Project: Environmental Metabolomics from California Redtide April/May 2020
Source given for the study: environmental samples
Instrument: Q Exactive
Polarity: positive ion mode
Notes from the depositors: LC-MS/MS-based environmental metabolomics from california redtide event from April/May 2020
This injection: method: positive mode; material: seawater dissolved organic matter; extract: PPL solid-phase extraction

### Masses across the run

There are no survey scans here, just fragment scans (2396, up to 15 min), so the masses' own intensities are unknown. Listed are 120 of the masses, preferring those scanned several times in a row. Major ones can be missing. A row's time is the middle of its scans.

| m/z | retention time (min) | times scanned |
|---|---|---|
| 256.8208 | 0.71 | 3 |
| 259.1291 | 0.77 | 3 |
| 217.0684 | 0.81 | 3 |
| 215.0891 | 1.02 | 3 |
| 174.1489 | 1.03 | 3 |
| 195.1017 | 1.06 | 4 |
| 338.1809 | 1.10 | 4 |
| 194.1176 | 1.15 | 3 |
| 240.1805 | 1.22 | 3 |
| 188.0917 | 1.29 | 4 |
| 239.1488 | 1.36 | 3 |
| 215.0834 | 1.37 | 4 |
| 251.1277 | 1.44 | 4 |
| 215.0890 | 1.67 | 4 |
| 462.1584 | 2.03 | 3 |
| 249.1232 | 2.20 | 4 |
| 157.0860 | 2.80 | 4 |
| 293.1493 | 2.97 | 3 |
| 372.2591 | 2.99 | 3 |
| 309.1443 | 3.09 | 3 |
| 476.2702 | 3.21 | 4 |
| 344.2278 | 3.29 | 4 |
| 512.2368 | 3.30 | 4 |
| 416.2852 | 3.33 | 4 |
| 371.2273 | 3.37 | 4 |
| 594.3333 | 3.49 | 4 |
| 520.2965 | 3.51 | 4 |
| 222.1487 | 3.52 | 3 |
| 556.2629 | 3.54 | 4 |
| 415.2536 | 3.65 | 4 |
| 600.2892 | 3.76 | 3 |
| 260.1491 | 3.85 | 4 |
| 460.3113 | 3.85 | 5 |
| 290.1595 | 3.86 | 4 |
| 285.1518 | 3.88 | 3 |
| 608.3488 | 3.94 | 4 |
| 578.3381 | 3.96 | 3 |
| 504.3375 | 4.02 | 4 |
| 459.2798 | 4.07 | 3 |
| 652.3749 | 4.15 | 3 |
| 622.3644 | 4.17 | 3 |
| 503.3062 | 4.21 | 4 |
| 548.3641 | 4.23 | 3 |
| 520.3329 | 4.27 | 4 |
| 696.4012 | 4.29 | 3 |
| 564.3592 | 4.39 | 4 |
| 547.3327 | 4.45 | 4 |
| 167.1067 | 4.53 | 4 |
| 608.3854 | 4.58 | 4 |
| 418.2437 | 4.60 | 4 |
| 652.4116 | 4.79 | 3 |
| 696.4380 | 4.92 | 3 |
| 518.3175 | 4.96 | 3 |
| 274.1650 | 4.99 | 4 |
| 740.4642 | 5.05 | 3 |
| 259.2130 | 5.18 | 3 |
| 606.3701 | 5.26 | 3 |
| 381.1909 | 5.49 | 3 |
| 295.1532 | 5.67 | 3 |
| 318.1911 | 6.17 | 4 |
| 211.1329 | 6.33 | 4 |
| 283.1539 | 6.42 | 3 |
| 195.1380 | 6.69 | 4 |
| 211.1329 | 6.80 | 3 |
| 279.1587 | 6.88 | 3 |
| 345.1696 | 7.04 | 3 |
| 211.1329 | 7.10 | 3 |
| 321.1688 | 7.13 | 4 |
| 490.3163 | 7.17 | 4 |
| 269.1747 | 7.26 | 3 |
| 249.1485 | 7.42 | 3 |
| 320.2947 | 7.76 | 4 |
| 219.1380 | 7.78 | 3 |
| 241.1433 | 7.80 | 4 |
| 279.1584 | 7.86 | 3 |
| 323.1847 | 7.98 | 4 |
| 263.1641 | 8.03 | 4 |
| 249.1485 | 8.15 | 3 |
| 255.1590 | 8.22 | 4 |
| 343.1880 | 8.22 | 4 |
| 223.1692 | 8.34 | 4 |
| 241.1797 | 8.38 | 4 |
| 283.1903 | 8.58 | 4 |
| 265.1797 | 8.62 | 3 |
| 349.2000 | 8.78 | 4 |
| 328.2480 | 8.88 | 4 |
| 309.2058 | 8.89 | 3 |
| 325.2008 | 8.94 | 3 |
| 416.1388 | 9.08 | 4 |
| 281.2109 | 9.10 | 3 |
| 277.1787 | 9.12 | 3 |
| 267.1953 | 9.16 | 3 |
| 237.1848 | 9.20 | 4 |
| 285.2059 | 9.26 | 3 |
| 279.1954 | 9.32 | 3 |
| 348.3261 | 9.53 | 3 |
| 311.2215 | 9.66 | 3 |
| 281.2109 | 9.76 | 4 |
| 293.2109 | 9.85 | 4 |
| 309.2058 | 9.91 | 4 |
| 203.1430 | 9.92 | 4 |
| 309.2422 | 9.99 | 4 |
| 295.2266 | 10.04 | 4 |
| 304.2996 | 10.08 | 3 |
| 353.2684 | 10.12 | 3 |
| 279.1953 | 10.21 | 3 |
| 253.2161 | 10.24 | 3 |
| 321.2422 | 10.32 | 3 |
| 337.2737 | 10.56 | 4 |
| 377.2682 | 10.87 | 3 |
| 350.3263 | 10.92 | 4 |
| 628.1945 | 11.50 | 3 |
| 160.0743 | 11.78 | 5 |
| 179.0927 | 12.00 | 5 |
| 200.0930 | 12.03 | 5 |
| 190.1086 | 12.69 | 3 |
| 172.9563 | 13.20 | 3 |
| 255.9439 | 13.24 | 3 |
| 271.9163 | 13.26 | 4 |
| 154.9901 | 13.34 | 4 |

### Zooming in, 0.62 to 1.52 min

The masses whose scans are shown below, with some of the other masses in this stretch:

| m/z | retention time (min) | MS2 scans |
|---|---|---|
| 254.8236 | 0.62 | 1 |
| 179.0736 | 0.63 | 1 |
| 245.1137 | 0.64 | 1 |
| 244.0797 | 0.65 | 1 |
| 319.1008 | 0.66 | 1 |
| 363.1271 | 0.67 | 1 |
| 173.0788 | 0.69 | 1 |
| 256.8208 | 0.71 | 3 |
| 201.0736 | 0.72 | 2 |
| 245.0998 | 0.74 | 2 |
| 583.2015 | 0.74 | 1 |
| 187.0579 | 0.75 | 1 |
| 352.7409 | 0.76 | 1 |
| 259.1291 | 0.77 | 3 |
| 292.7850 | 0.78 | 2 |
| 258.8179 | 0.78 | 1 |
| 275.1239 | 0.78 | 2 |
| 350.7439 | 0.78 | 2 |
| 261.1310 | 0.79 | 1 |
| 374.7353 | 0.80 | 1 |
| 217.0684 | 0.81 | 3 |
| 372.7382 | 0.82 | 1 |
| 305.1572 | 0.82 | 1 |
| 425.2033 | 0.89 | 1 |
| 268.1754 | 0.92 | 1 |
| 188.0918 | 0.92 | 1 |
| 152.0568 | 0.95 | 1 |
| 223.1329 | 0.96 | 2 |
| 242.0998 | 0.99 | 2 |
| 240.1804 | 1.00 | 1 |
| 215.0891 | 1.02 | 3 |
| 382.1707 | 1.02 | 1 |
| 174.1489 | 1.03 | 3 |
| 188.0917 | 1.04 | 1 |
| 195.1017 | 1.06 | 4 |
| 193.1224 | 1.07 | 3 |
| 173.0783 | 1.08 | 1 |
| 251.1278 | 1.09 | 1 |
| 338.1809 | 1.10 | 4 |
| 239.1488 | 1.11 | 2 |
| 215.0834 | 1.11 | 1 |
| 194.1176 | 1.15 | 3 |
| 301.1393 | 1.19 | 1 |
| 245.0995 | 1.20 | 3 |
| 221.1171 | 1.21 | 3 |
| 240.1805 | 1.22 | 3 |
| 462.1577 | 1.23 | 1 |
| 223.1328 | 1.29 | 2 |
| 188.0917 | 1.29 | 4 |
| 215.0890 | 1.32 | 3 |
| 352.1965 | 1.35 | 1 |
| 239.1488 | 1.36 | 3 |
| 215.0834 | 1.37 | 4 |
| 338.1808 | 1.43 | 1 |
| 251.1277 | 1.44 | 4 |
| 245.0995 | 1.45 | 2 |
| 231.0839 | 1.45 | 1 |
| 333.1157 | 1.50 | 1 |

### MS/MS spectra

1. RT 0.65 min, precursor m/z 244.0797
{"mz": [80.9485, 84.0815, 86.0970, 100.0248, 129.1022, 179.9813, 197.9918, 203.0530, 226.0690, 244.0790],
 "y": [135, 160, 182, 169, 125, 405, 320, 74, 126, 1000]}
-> Ion formula probably C8H15NNaO6+. This ion alone may not settle the call.

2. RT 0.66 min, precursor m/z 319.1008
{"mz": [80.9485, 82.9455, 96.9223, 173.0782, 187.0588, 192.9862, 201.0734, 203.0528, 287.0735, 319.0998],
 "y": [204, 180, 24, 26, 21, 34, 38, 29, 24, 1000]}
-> Mass differences fit C5H8O4 to 187.0588.

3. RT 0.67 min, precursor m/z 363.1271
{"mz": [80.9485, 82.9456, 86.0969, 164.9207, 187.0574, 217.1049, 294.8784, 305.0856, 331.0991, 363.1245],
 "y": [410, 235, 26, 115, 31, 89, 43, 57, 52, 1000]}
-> Low-mass fragments fit 86.0969 C5H12N+.

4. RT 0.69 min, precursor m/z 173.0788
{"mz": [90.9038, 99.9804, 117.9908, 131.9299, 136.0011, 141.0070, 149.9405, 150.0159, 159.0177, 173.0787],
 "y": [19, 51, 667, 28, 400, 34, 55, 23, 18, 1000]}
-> Ion formula probably C6H14NaO4+. The call may need more than this one scan.

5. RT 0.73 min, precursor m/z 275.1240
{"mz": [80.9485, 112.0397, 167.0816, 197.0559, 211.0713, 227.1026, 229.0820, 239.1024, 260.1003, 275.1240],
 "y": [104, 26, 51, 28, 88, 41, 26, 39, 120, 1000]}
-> Likely formula C11H18N2O6 ([M+H]+, ion C11H19N2O6+). Confidence 0.98.
Fragment ions:
112.0397 C5H6NO2+
167.0816 C8H11N2O2+
197.0559 C8H9N2O4+
211.0713 C9H11N2O4+
227.1026 C10H15N2O4+
229.0820 C9H13N2O5+
260.1003 C10H16N2O6+•
275.1240 C11H19N2O6+ (precursor)

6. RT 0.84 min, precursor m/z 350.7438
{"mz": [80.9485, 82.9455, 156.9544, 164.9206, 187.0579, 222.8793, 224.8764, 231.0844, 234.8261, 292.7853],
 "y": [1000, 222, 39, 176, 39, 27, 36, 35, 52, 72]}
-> Reads as inorganic or metal-containing ion. Confidence 0.80.

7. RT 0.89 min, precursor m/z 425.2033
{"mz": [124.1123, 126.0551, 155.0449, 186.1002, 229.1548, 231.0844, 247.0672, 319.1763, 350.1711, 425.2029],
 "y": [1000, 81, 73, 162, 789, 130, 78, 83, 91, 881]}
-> Low-mass fragments fit 126.0551 C6H8NO2+, 124.1123 C8H14N+.

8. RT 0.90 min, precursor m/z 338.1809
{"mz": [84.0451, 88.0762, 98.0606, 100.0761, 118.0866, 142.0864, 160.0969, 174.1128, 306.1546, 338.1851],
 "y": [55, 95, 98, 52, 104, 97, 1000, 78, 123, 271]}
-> Likely formula C14H27NO8 ([M+H]+, ion C14H28NO8+). Confidence 0.97.
Fragment ions:
84.0451 C4H6NO+
88.0762 C4H10NO+
98.0606 C5H8NO+
100.0761 C5H10NO+
118.0866 C5H12NO2+
142.0864 C7H12NO2+
160.0969 C7H14NO3+
174.1128 C8H16NO3+
338.1851 C14H28NO8+ (precursor)

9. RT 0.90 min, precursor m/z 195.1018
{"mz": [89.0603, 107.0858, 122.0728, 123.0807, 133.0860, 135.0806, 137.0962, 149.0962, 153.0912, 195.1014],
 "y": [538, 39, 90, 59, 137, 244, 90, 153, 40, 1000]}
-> Likely formula C11H14O3 ([M+H]+, ion C11H15O3+). Confidence 0.84.
Fragment ions:
107.0858 C8H11+
122.0728 C8H10O+•
149.0962 C10H13O+
153.0912 C9H13O2+
195.1014 C11H15O3+ (precursor)

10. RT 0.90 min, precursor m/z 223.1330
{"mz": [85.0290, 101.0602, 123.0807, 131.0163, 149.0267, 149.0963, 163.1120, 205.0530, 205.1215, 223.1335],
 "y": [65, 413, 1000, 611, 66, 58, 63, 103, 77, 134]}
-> Likely formula C13H18O3 ([M+H]+, ion C13H19O3+). Confidence 0.90.
Fragment ions:
85.0290 C4H5O2+
101.0602 C5H9O2+
149.0963 C10H13O+
163.1120 C11H15O+
223.1335 C13H19O3+ (precursor)

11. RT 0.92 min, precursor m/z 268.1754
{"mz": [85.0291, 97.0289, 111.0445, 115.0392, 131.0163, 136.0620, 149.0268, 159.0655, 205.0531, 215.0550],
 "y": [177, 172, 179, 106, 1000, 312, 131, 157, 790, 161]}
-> Ion formula probably C11H26NO6+. This ion alone may not settle the call. Much of the strong signal is not assigned to this ion.

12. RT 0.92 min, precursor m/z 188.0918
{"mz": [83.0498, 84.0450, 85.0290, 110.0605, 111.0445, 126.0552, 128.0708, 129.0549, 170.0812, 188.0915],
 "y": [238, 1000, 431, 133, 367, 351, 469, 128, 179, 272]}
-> Ion formula C8H14NO4+; adduct and structure open. Confidence 1.00.
Fragment ions:
83.0498 C5H7O+
84.0450 C4H6NO+
85.0290 C4H5O2+
110.0605 C6H8NO+
111.0445 C6H7O2+
126.0552 C6H8NO2+
128.0708 C6H10NO2+
129.0549 C6H9O3+
170.0812 C8H12NO3+
188.0915 C8H14NO4+ (precursor)

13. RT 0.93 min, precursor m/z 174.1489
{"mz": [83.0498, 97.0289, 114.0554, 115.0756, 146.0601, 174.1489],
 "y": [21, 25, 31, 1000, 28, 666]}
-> Ion formula C9H20NO2+; adduct and structure open. Confidence 1.00.
Ranked candidates for C9H20NO2 [M]+:
[(2R)-2-hydroxy-4-oxohexyl]-trimethylazanium, CCC(=O)CC(O)C[N+](C)(C)C: 0.17
Butyrylcholine, CCCC(=O)OCC[N+](C)(C)C: 0.05
none of these: 0.78
Fragment ions:
115.0756 C6H11O2+
174.1489 C9H20NO2+ (precursor)

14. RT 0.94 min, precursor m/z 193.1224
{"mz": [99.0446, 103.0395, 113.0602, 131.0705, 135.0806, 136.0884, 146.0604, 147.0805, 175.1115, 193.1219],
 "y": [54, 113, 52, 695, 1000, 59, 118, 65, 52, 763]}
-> Ion formula C12H17O2+; adduct and structure open. Confidence 0.99.
Fragment ions:
99.0446 C5H7O2+
113.0602 C6H9O2+
147.0805 C10H11O+
175.1115 C12H15O+
193.1219 C12H17O2+ (precursor)

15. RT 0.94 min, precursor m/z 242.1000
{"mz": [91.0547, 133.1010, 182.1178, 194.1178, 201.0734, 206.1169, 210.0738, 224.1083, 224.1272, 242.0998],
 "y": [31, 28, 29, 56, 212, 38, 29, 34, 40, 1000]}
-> Likely formula C9H17NO5 ([M+Na]+, ion C9H17NNaO5+). This ion alone may not settle the call. Confidence 0.91.
Fragment ions:
91.0547 C7H7+
201.0734 C7H14NaO5+
210.0738 C8H13NNaO4+
242.0998 C9H17NNaO5+ (precursor)

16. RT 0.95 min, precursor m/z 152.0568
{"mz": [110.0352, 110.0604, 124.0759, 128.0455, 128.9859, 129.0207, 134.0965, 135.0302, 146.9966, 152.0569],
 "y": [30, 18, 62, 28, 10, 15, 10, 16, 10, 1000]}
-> Ion formula C5H6N5O+; adduct and structure open.

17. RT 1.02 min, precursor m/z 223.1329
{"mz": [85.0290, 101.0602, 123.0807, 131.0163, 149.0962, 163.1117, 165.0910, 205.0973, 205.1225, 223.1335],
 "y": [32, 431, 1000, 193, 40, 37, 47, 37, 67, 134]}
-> Ion formula C13H19O3+; adduct and structure open. Confidence 1.00.
Fragment ions:
101.0602 C5H9O2+
165.0910 C10H13O2+
205.1225 C13H17O2+
223.1335 C13H19O3+ (precursor)

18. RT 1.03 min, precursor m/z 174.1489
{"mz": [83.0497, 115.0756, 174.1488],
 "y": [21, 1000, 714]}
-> Ion formula C9H20NO2+; adduct and structure open. Confidence 1.00.
Ranked candidates for C9H20NO2 [M]+:
[(2R)-2-hydroxy-4-oxohexyl]-trimethylazanium, CCC(=O)CC(O)C[N+](C)(C)C: 0.17
Butyrylcholine, CCCC(=O)OCC[N+](C)(C)C: 0.05
none of these: 0.78
Fragment ions:
115.0756 C6H11O2+
174.1488 C9H20NO2+ (precursor)

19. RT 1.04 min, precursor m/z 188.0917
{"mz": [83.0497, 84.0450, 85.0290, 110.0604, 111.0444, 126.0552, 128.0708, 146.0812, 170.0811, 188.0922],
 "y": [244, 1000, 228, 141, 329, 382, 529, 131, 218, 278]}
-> Ion formula C8H14NO4+; adduct and structure open. Confidence 1.00. Likely class: Organooxygen compounds.
Fragment ions:
83.0497 C5H7O+
84.0450 C4H6NO+
85.0290 C4H5O2+
110.0604 C6H8NO+
111.0444 C6H7O2+
126.0552 C6H8NO2+
128.0708 C6H10NO2+
146.0812 C6H12NO3+
170.0811 C8H12NO3+
188.0922 C8H14NO4+ (precursor)

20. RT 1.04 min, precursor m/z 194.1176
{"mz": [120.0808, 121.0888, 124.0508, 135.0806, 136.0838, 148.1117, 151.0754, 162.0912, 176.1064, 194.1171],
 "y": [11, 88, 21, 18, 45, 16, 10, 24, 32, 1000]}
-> Likely formula C11H15NO2 ([M+H]+, ion C11H16NO2+). Confidence 0.84.
Fragment ions:
120.0808 C8H10N+
148.1117 C10H14N+
151.0754 C9H11O2+
162.0912 C10H12NO+
194.1171 C11H16NO2+ (precursor)

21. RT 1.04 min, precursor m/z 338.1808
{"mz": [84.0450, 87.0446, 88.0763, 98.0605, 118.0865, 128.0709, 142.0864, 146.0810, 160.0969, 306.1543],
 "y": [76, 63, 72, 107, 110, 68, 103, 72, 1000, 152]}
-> Likely formula C14H27NO8 ([M+H]+, ion C14H28NO8+). Confidence 0.95.
Fragment ions:
84.0450 C4H6NO+
87.0446 C4H7O2+
88.0763 C4H10NO+
98.0605 C5H8NO+
118.0865 C5H12NO2+
128.0709 C6H10NO2+
142.0864 C7H12NO2+
146.0810 C6H12NO3+
160.0969 C7H14NO3+

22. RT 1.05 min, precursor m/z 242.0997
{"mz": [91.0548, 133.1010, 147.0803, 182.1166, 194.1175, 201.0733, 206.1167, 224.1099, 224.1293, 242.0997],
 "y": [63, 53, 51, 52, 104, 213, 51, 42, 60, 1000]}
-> Ion formula C9H17NNaO5+; adduct and structure open. This ion alone may not settle the call.

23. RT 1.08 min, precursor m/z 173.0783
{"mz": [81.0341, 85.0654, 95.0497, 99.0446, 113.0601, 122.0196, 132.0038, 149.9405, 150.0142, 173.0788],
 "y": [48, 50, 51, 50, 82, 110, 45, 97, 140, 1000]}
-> Ion formula probably C6H14NaO4+. This scan alone may not settle the call.

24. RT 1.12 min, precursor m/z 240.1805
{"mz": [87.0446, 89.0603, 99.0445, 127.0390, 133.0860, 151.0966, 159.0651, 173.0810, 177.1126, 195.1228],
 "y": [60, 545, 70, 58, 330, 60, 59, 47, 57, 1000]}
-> Likely formula C10H22O5 ([M+NH4]+, ion C10H26NO5+). Confidence 0.91. Likely class: Organooxygen compounds.
Ranked candidates for C10H22O5 [M+NH4]+:
3,6,9,12-Tetraoxatetradecan-1-ol, CCOCCOCCOCCOCCO: 0.43
none of these: 0.57
Fragment ions:
87.0446 C4H7O2+
89.0603 C4H9O2+
99.0445 C5H7O2+
151.0966 C6H15O4+
177.1126 C8H17O4+
195.1228 C8H19O5+

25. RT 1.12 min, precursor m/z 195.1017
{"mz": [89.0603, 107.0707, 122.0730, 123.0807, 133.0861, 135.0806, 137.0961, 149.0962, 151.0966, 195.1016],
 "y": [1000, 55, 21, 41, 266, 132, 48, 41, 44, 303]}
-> Ion formula C11H15O3+; adduct and structure open. Confidence 1.00.
Fragment ions:
107.0707 C4H11O3+
149.0962 C10H13O+
195.1016 C11H15O3+ (precursor)

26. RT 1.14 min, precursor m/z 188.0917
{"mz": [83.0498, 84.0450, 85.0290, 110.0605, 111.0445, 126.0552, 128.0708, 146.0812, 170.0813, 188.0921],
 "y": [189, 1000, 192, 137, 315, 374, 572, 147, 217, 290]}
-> Ion formula C8H14NO4+; adduct and structure open. Confidence 1.00.
Fragment ions:
83.0498 C5H7O+
84.0450 C4H6NO+
85.0290 C4H5O2+
110.0605 C6H8NO+
111.0445 C6H7O2+
126.0552 C6H8NO2+
128.0708 C6H10NO2+
146.0812 C6H12NO3+
170.0813 C8H12NO3+
188.0921 C8H14NO4+ (precursor)

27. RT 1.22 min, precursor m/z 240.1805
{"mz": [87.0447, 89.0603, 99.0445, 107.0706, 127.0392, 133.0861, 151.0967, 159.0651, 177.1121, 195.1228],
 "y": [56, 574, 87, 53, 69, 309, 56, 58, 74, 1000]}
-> Likely formula C10H22O5 ([M+NH4]+, ion C10H26NO5+). Confidence 0.91.
Ranked candidates for C10H22O5 [M+NH4]+:
3,6,9,12-Tetraoxatetradecan-1-ol, CCOCCOCCOCCOCCO: 0.43
none of these: 0.57
Fragment ions:
87.0447 C4H7O2+
89.0603 C4H9O2+
99.0445 C5H7O2+
107.0706 C4H11O3+
151.0967 C6H15O4+
177.1121 C8H17O4+
195.1228 C8H19O5+

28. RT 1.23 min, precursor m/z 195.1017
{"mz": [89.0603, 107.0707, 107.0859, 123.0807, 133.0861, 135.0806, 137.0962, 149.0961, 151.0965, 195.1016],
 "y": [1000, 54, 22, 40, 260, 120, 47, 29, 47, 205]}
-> Ion formula C11H15O3+; adduct and structure open. Confidence 1.00.
Fragment ions:
107.0707 C4H11O3+
195.1016 C11H15O3+ (precursor)

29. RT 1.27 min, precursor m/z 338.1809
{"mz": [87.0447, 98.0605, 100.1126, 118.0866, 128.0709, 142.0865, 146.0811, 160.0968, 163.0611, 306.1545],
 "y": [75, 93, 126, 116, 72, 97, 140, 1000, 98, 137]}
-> Likely formula C14H27NO8 ([M+H]+, ion C14H28NO8+). Confidence 0.95.
Fragment ions:
87.0447 C4H7O2+
98.0605 C5H8NO+
100.1126 C6H14N+
118.0866 C5H12NO2+
128.0709 C6H10NO2+
142.0865 C7H12NO2+
146.0811 C6H12NO3+
160.0968 C7H14NO3+
163.0611 C6H11O5+

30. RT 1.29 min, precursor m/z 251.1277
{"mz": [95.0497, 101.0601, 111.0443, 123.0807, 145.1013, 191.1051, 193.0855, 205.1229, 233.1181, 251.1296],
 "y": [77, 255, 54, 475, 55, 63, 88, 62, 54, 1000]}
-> Ion formula C14H19O4+; adduct and structure open. Confidence 0.99.
Ranked candidates for C14H18O4 [M+H]+:
6-(2-ethylphenoxy)-6-oxohexanoic acid, CCc1ccccc1OC(=O)CCCCC(=O)O: 0.18
none of these: 0.82
Fragment ions:
95.0497 C6H7O+
101.0601 C5H9O2+
111.0443 C6H7O2+
205.1229 C13H17O2+
233.1181 C14H17O3+
251.1296 C14H19O4+ (precursor)

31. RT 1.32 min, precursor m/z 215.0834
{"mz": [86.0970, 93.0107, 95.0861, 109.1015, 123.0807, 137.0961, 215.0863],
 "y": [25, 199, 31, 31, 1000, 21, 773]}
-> Tentative formulas, best first: C11H16ClO2+, score 0.40.

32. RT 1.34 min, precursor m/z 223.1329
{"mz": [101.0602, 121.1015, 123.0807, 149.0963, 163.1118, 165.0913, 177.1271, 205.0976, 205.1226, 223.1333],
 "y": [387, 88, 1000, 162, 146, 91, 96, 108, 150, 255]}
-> Ion formula C13H19O3+; adduct and structure open. Confidence 1.00.
Fragment ions:
101.0602 C5H9O2+
149.0963 C10H13O+
163.1118 C11H15O+
165.0913 C10H13O2+
177.1271 C12H17O+
205.1226 C13H17O2+
223.1333 C13H19O3+ (precursor)

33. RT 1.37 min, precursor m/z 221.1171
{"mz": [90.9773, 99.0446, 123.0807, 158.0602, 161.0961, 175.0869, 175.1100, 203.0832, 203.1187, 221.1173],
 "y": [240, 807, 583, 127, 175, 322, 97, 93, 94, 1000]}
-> Likely formula C13H16O3 ([M+H]+, ion C13H17O3+). Confidence 0.82.
Fragment ions:
99.0446 C5H7O2+
161.0961 C11H13O+
221.1173 C13H17O3+ (precursor)

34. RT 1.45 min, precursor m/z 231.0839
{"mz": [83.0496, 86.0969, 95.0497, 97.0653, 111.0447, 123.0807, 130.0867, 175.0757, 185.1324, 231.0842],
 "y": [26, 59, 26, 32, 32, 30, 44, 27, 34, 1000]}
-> Low-mass fragments fit 95.0497 C6H7O+.

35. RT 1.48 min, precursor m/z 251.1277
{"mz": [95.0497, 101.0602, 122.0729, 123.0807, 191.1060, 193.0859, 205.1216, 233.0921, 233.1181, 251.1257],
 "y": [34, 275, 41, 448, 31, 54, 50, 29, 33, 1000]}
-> Tentative formulas, best first: C14H19O4+, score 0.92. The first would be C14H18O4 as [M+H]+. Under C14H19O4+: assigned product ions: 233.1181 C14H17O3+, 193.0859 C11H13O3+, 101.0602 C5H9O2+, 95.0497 C6H7O+.

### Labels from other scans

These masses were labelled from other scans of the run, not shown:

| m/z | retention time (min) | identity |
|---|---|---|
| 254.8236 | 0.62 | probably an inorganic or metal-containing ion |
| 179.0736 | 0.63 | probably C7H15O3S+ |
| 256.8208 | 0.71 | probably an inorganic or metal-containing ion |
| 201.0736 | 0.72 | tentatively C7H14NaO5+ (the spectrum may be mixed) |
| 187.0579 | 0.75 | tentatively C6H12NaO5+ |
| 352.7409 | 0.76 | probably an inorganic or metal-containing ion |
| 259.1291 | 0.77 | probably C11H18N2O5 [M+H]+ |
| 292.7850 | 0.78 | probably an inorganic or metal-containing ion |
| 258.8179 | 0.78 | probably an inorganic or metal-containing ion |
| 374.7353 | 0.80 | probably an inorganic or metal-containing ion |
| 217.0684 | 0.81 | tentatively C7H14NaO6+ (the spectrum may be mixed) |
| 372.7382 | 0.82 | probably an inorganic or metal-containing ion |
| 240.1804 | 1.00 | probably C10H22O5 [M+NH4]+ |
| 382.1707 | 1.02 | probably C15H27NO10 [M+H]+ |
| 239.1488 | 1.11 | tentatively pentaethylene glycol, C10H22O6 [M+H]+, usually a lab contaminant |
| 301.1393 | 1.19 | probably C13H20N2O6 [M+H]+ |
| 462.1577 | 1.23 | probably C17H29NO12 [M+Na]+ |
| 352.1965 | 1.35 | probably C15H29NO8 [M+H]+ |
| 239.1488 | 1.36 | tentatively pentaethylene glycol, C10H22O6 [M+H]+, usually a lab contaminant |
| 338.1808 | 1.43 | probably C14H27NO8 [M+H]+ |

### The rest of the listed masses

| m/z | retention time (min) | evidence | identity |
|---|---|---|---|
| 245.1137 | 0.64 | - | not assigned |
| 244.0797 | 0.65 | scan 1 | tentatively C8H15NNaO6+ |
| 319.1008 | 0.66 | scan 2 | not assigned |
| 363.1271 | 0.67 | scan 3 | not assigned |
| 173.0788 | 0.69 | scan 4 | tentatively C6H14NaO4+ |
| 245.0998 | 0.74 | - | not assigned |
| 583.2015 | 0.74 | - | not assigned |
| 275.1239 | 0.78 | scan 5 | probably C11H18N2O6 [M+H]+ |
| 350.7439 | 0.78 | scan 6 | probably an inorganic or metal-containing ion |
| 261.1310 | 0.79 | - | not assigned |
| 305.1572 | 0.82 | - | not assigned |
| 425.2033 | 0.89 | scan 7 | not assigned |
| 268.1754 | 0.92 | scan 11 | tentatively C11H26NO6+ (the spectrum may be mixed) |
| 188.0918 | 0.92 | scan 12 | C8H14NO4+ |
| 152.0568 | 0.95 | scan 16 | probably C5H6N5O+ |
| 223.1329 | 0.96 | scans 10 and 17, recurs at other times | probably C13H18O3 [M+H]+ (perhaps background, or a peak's tail) |
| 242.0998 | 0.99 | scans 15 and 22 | probably C9H17NO5 [M+Na]+ |
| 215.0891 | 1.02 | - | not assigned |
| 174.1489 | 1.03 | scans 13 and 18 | C9H20NO2+ |
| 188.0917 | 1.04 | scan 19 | C8H14NO4+ |
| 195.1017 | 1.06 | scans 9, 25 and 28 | probably C11H14O3 [M+H]+ |
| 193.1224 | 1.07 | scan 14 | C12H17O2+ |
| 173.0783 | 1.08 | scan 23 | tentatively C6H14NaO4+ |
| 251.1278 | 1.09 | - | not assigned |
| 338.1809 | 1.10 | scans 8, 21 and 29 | probably C14H27NO8 [M+H]+ |
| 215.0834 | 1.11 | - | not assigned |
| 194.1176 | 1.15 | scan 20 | probably C11H15NO2 [M+H]+ |
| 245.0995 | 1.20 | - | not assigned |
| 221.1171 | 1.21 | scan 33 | probably C13H16O3 [M+H]+ |
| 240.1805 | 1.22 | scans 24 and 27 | probably C10H22O5 [M+NH4]+ |
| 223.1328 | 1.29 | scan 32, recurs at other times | C13H19O3+ (perhaps background, or a peak's tail) |
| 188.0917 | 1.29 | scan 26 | C8H14NO4+ |
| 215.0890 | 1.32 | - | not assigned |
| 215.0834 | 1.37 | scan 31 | not assigned |
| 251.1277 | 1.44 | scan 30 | C14H19O4+ |
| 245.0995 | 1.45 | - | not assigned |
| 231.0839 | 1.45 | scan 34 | not assigned |
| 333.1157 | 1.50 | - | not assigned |